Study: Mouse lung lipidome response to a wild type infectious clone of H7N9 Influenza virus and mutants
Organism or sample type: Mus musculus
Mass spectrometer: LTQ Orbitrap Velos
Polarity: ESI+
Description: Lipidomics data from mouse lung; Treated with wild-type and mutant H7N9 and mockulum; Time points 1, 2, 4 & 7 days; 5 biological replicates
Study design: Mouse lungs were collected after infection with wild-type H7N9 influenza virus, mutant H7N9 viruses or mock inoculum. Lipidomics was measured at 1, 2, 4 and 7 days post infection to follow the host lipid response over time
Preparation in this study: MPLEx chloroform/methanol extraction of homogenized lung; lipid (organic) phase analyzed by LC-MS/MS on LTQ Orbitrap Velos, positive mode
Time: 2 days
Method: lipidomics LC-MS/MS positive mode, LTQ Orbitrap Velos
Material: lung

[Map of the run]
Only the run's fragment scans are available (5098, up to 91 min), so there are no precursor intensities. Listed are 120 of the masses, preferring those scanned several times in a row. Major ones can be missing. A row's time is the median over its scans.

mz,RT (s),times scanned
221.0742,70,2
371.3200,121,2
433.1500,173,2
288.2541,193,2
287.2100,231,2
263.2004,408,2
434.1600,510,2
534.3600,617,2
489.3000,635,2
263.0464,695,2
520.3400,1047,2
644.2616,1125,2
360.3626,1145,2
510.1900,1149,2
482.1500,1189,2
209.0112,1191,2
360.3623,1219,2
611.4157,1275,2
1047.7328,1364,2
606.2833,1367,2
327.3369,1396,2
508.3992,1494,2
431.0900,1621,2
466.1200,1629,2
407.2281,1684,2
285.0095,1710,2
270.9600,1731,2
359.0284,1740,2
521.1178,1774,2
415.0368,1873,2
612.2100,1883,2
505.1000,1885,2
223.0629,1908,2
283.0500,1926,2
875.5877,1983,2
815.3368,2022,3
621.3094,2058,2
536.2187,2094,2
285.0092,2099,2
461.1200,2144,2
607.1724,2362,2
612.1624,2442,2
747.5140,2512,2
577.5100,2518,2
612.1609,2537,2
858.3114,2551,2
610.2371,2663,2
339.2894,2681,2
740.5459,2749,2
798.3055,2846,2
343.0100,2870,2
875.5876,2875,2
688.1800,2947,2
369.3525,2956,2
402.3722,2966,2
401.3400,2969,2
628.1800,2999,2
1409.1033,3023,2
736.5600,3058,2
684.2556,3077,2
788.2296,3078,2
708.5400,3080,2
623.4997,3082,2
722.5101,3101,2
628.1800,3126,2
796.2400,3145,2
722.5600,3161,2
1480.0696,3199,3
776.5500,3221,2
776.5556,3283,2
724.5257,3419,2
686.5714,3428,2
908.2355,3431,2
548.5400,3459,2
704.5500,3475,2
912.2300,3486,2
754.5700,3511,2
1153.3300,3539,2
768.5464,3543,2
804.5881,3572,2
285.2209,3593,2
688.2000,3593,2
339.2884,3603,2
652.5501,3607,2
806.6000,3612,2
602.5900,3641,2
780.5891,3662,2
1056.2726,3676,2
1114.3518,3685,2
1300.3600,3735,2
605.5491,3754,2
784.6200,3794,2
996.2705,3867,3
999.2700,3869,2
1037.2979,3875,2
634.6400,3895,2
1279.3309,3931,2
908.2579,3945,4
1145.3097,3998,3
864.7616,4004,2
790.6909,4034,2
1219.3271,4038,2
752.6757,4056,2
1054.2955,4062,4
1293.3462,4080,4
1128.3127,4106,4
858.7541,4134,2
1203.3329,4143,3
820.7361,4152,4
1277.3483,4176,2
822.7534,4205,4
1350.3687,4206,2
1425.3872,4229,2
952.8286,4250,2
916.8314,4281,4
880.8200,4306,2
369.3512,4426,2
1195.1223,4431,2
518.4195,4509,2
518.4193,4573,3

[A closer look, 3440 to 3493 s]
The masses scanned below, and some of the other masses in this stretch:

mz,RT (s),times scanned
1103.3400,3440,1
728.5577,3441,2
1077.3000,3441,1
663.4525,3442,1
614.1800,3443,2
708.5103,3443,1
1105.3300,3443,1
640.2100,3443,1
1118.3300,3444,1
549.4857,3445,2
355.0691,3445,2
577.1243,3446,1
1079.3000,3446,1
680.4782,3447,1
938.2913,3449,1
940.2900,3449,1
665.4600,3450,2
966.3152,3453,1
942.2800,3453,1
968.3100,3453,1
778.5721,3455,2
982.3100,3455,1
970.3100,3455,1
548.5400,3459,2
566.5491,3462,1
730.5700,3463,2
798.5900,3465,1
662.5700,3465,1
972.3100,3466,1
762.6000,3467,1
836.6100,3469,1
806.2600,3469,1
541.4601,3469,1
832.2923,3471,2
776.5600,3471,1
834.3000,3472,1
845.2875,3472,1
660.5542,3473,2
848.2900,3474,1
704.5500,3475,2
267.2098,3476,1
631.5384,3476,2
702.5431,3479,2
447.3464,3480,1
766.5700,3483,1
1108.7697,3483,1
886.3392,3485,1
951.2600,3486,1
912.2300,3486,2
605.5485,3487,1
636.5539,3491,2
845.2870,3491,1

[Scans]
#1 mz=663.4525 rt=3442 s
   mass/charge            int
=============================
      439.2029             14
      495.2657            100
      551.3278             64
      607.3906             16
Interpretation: Assigned ions: 607.3906 C38H56O4P+, 551.3278 C34H48O4P+, 495.2657 C30H40O4P+. [M+H]+ of C42H63O4P, probably Tris(2,4-di-tert-butylphenyl)phosphate, CC(C)(C)c1ccc(OP(=O)(Oc2ccc(C(C)(C)C)cc2C(C)(C)C)Oc2ccc(C(C)(C)C)cc2C(C)(C)C)c(C(C)(C)C)c1. Likely class: Organic phosphoric acids and derivatives.
Candidates for C42H63O4P [M+H]+, with the chance of each:
Tris(2,4-di-tert-butylphenyl)phosphate, CC(C)(C)c1ccc(OP(=O)(Oc2ccc(C(C)(C)C)cc2C(C)(C)C)Oc2ccc(C(C)(C)C)cc2C(C)(C)C)c(C(C)(C)C)c1, p=0.80
tris(3,5-ditert-butylphenyl) phosphate, CC(C)(C)c1cc(OP(=O)(Oc2cc(C(C)(C)C)cc(C(C)(C)C)c2)Oc2cc(C(C)(C)C)cc(C(C)(C)C)c2)cc(C(C)(C)C)c1, p=0.04
other, p=0.16

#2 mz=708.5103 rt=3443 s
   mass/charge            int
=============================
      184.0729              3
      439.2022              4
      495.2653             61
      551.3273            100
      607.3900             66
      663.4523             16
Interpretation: Formula candidates: C44H71NO4P+, score 0.13. Mass differences fit C2H7N to 663.4523.

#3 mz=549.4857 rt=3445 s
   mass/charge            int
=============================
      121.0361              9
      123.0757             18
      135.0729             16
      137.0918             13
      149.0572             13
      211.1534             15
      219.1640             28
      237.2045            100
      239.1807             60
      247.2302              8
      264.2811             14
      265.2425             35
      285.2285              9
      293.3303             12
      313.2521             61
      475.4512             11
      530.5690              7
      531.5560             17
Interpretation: Composition C35H65O4+; not identified further. A better scan would help confirm this.

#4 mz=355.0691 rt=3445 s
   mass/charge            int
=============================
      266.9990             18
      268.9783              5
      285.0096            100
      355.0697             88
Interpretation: Reads as siloxane background ion.

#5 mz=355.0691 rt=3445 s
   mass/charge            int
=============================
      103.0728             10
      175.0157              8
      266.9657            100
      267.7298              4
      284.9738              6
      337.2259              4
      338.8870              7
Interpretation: Reads as siloxane background ion. A better scan would help confirm this.

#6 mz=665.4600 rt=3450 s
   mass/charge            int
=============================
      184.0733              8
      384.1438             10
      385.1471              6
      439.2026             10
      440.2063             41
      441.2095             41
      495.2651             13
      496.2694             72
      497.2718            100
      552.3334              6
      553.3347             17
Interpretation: Ion formula probably C42H64O4P+. What was isolated is the M+2 isotope of that ion.

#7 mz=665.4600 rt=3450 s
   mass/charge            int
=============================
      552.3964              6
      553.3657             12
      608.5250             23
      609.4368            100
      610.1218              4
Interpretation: Ion formula probably C42H64O4P+. What was isolated is the M+2 isotope of that ion.

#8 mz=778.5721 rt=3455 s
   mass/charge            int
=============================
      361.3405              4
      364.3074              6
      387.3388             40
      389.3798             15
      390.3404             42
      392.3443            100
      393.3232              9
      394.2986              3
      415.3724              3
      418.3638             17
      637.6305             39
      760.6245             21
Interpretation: Ion formula probably C45H81NO7P+. A better scan would help confirm this.

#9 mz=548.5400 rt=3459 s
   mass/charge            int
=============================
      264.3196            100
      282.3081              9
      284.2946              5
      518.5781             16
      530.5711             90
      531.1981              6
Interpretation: Composition C36H70NO2+; not identified further. A better scan would help confirm this. Much of the strong signal is not assigned to this ion.

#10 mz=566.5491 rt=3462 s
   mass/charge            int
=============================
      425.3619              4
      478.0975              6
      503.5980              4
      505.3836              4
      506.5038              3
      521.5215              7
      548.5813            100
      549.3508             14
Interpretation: Ion formula probably C36H72NO3+. A better scan would help confirm this. Much of the strong signal is not assigned to this ion.

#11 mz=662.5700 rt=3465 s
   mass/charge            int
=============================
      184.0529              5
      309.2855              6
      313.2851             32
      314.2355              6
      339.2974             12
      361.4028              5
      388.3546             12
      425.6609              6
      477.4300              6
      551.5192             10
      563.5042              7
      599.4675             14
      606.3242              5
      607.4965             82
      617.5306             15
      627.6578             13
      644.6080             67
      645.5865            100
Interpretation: Fragment formulas: 563.5042 C36H67O4+, 551.5192 C39H67O+, 477.4300 C31H57O3+. Ion formula probably C41H76NO5+. Much of the strong signal is not assigned to this ion.

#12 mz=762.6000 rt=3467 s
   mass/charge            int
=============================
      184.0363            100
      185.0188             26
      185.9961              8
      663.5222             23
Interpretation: Fragments: 185.9961 C6H5NO4P+, 184.0363 C4H11NO5P+. A weak lead: PC 34:0, C42H84NO8P, [M+H]+.

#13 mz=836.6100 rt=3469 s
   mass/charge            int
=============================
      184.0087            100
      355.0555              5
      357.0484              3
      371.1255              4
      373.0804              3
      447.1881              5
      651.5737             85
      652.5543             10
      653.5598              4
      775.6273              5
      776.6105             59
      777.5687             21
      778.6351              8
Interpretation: Ion formula probably C46H88NNaO8P+. This ion alone may not settle the call.

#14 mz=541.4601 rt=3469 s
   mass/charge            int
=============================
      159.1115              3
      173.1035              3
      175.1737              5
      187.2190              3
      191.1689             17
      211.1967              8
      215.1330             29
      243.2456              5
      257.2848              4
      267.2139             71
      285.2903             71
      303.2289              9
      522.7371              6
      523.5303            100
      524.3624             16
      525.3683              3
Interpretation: Composition C36H61O3+; not identified further. A better scan would help confirm this. Much of the strong signal is not assigned to this ion.

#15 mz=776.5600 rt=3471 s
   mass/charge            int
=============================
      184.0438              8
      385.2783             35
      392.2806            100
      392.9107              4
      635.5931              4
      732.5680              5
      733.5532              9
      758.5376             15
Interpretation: Peaks explained: 733.5532 C44H78O6P+, 392.2806 C23H38NO4+. Ion formula probably C45H79NO7P+.

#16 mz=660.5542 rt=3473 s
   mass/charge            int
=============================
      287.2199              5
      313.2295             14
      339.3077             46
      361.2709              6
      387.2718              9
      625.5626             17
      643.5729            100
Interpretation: Composition C41H74NO5+; not identified further. A better scan would help confirm this. Much of the strong signal is not assigned to this ion.

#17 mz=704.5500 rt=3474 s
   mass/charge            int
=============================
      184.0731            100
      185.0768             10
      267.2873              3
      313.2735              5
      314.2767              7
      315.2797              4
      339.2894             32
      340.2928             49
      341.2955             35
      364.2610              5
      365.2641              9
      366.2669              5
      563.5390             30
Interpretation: Likely the lipid PE O-34:2 (C39H76NO7P, [M+H]+). What was isolated is the M+2 isotope of that ion.

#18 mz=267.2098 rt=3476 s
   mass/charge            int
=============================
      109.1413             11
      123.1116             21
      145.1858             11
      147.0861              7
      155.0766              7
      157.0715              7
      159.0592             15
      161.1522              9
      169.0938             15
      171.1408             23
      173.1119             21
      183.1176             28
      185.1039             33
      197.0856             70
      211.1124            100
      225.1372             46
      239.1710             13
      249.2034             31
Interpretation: Composition C20H27+; not identified further. A better scan would help confirm this. Much of the strong signal is not assigned to this ion.

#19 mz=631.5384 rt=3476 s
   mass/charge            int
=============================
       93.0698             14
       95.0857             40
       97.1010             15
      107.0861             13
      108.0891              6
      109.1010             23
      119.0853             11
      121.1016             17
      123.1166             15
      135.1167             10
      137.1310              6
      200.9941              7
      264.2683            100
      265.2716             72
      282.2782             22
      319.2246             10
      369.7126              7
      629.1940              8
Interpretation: By mass alone: 123.1166 C9H15+, 121.1016 C9H13+, 109.1010 C8H13+, 97.1010 C7H13+, 95.0857 C7H11+.

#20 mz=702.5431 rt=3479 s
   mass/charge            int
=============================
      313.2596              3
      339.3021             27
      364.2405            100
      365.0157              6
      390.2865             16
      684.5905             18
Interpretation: C39H77NO7P+; most likely C39H76NO7P as [M+H]+. No structure assigned. Likely class: Glycerophospholipids. A better scan would help confirm this.

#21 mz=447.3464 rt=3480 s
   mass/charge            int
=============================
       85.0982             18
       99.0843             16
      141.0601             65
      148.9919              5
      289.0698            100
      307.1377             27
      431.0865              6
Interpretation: Ion formula probably C28H47O4+. A better scan would help confirm this. Much of the strong signal is not assigned to this ion.

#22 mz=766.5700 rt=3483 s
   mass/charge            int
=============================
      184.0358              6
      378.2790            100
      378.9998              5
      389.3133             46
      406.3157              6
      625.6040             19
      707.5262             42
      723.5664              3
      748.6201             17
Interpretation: Ion formula probably C44H81NO7P+. A better scan would help confirm this.

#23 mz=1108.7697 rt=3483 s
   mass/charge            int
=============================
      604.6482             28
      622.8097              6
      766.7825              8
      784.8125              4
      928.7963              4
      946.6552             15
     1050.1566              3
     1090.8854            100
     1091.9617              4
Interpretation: Ion formula probably C58H110NO18+. A better scan would help confirm this. Much of the strong signal is not assigned to this ion.

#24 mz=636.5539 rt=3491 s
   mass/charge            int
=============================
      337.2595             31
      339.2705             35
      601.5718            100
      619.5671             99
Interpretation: Composition C39H74NO5+; not identified further. A better scan would help confirm this. Much of the strong signal is not assigned to this ion.

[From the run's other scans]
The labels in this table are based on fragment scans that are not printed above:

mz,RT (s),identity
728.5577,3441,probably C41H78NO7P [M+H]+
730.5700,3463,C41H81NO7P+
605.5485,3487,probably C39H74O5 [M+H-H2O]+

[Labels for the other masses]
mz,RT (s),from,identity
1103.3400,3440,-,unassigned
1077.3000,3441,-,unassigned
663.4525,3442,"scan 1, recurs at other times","likely Tris(2,4-di-tert-butylphenyl)phosphate, C42H63O4P [M+H]+, usually a lab contaminant (perhaps background, or a peak's tail)"
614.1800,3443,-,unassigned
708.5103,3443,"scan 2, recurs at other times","unassigned (perhaps background, or a peak's tail)"
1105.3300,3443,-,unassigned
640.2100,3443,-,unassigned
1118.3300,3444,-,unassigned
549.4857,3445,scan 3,probably C35H65O4+
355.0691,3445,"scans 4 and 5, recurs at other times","probably a siloxane background ion (perhaps background, or a peak's tail)"
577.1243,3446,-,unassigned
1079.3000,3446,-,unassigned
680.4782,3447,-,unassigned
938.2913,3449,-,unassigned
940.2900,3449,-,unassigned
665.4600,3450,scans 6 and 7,perhaps an isotope peak of C42H64O4P+
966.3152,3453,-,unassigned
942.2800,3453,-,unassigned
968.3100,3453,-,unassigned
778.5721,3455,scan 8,tentatively C45H81NO7P+
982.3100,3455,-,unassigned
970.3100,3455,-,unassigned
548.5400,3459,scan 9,probably C36H70NO2+ (the spectrum may be mixed)
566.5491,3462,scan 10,tentatively C36H72NO3+ (the spectrum may be mixed)
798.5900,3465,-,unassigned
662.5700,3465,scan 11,tentatively C41H76NO5+ (the spectrum may be mixed)
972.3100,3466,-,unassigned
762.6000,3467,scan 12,"tentatively PC 34:0, C42H84NO8P [M+H]+"
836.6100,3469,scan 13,tentatively C46H88NNaO8P+
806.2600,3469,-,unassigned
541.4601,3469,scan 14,probably C36H61O3+ (the spectrum may be mixed)
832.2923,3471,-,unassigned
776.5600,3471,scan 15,tentatively C45H79NO7P+
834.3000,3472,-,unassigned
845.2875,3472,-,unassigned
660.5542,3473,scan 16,probably C41H74NO5+ (the spectrum may be mixed)
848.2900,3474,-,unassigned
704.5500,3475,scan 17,perhaps an isotope peak of C39H77NO7P+
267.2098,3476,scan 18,probably C20H27+ (the spectrum may be mixed)
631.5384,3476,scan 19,unassigned
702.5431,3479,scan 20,probably C39H76NO7P [M+H]+
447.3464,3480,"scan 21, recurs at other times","tentatively C28H47O4+ (the spectrum may be mixed) (perhaps background, or a peak's tail)"
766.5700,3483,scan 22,tentatively C44H81NO7P+
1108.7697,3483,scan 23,tentatively C58H110NO18+ (the spectrum may be mixed)
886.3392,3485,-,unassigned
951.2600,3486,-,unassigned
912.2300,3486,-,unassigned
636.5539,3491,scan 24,probably C39H74NO5+ (the spectrum may be mixed)
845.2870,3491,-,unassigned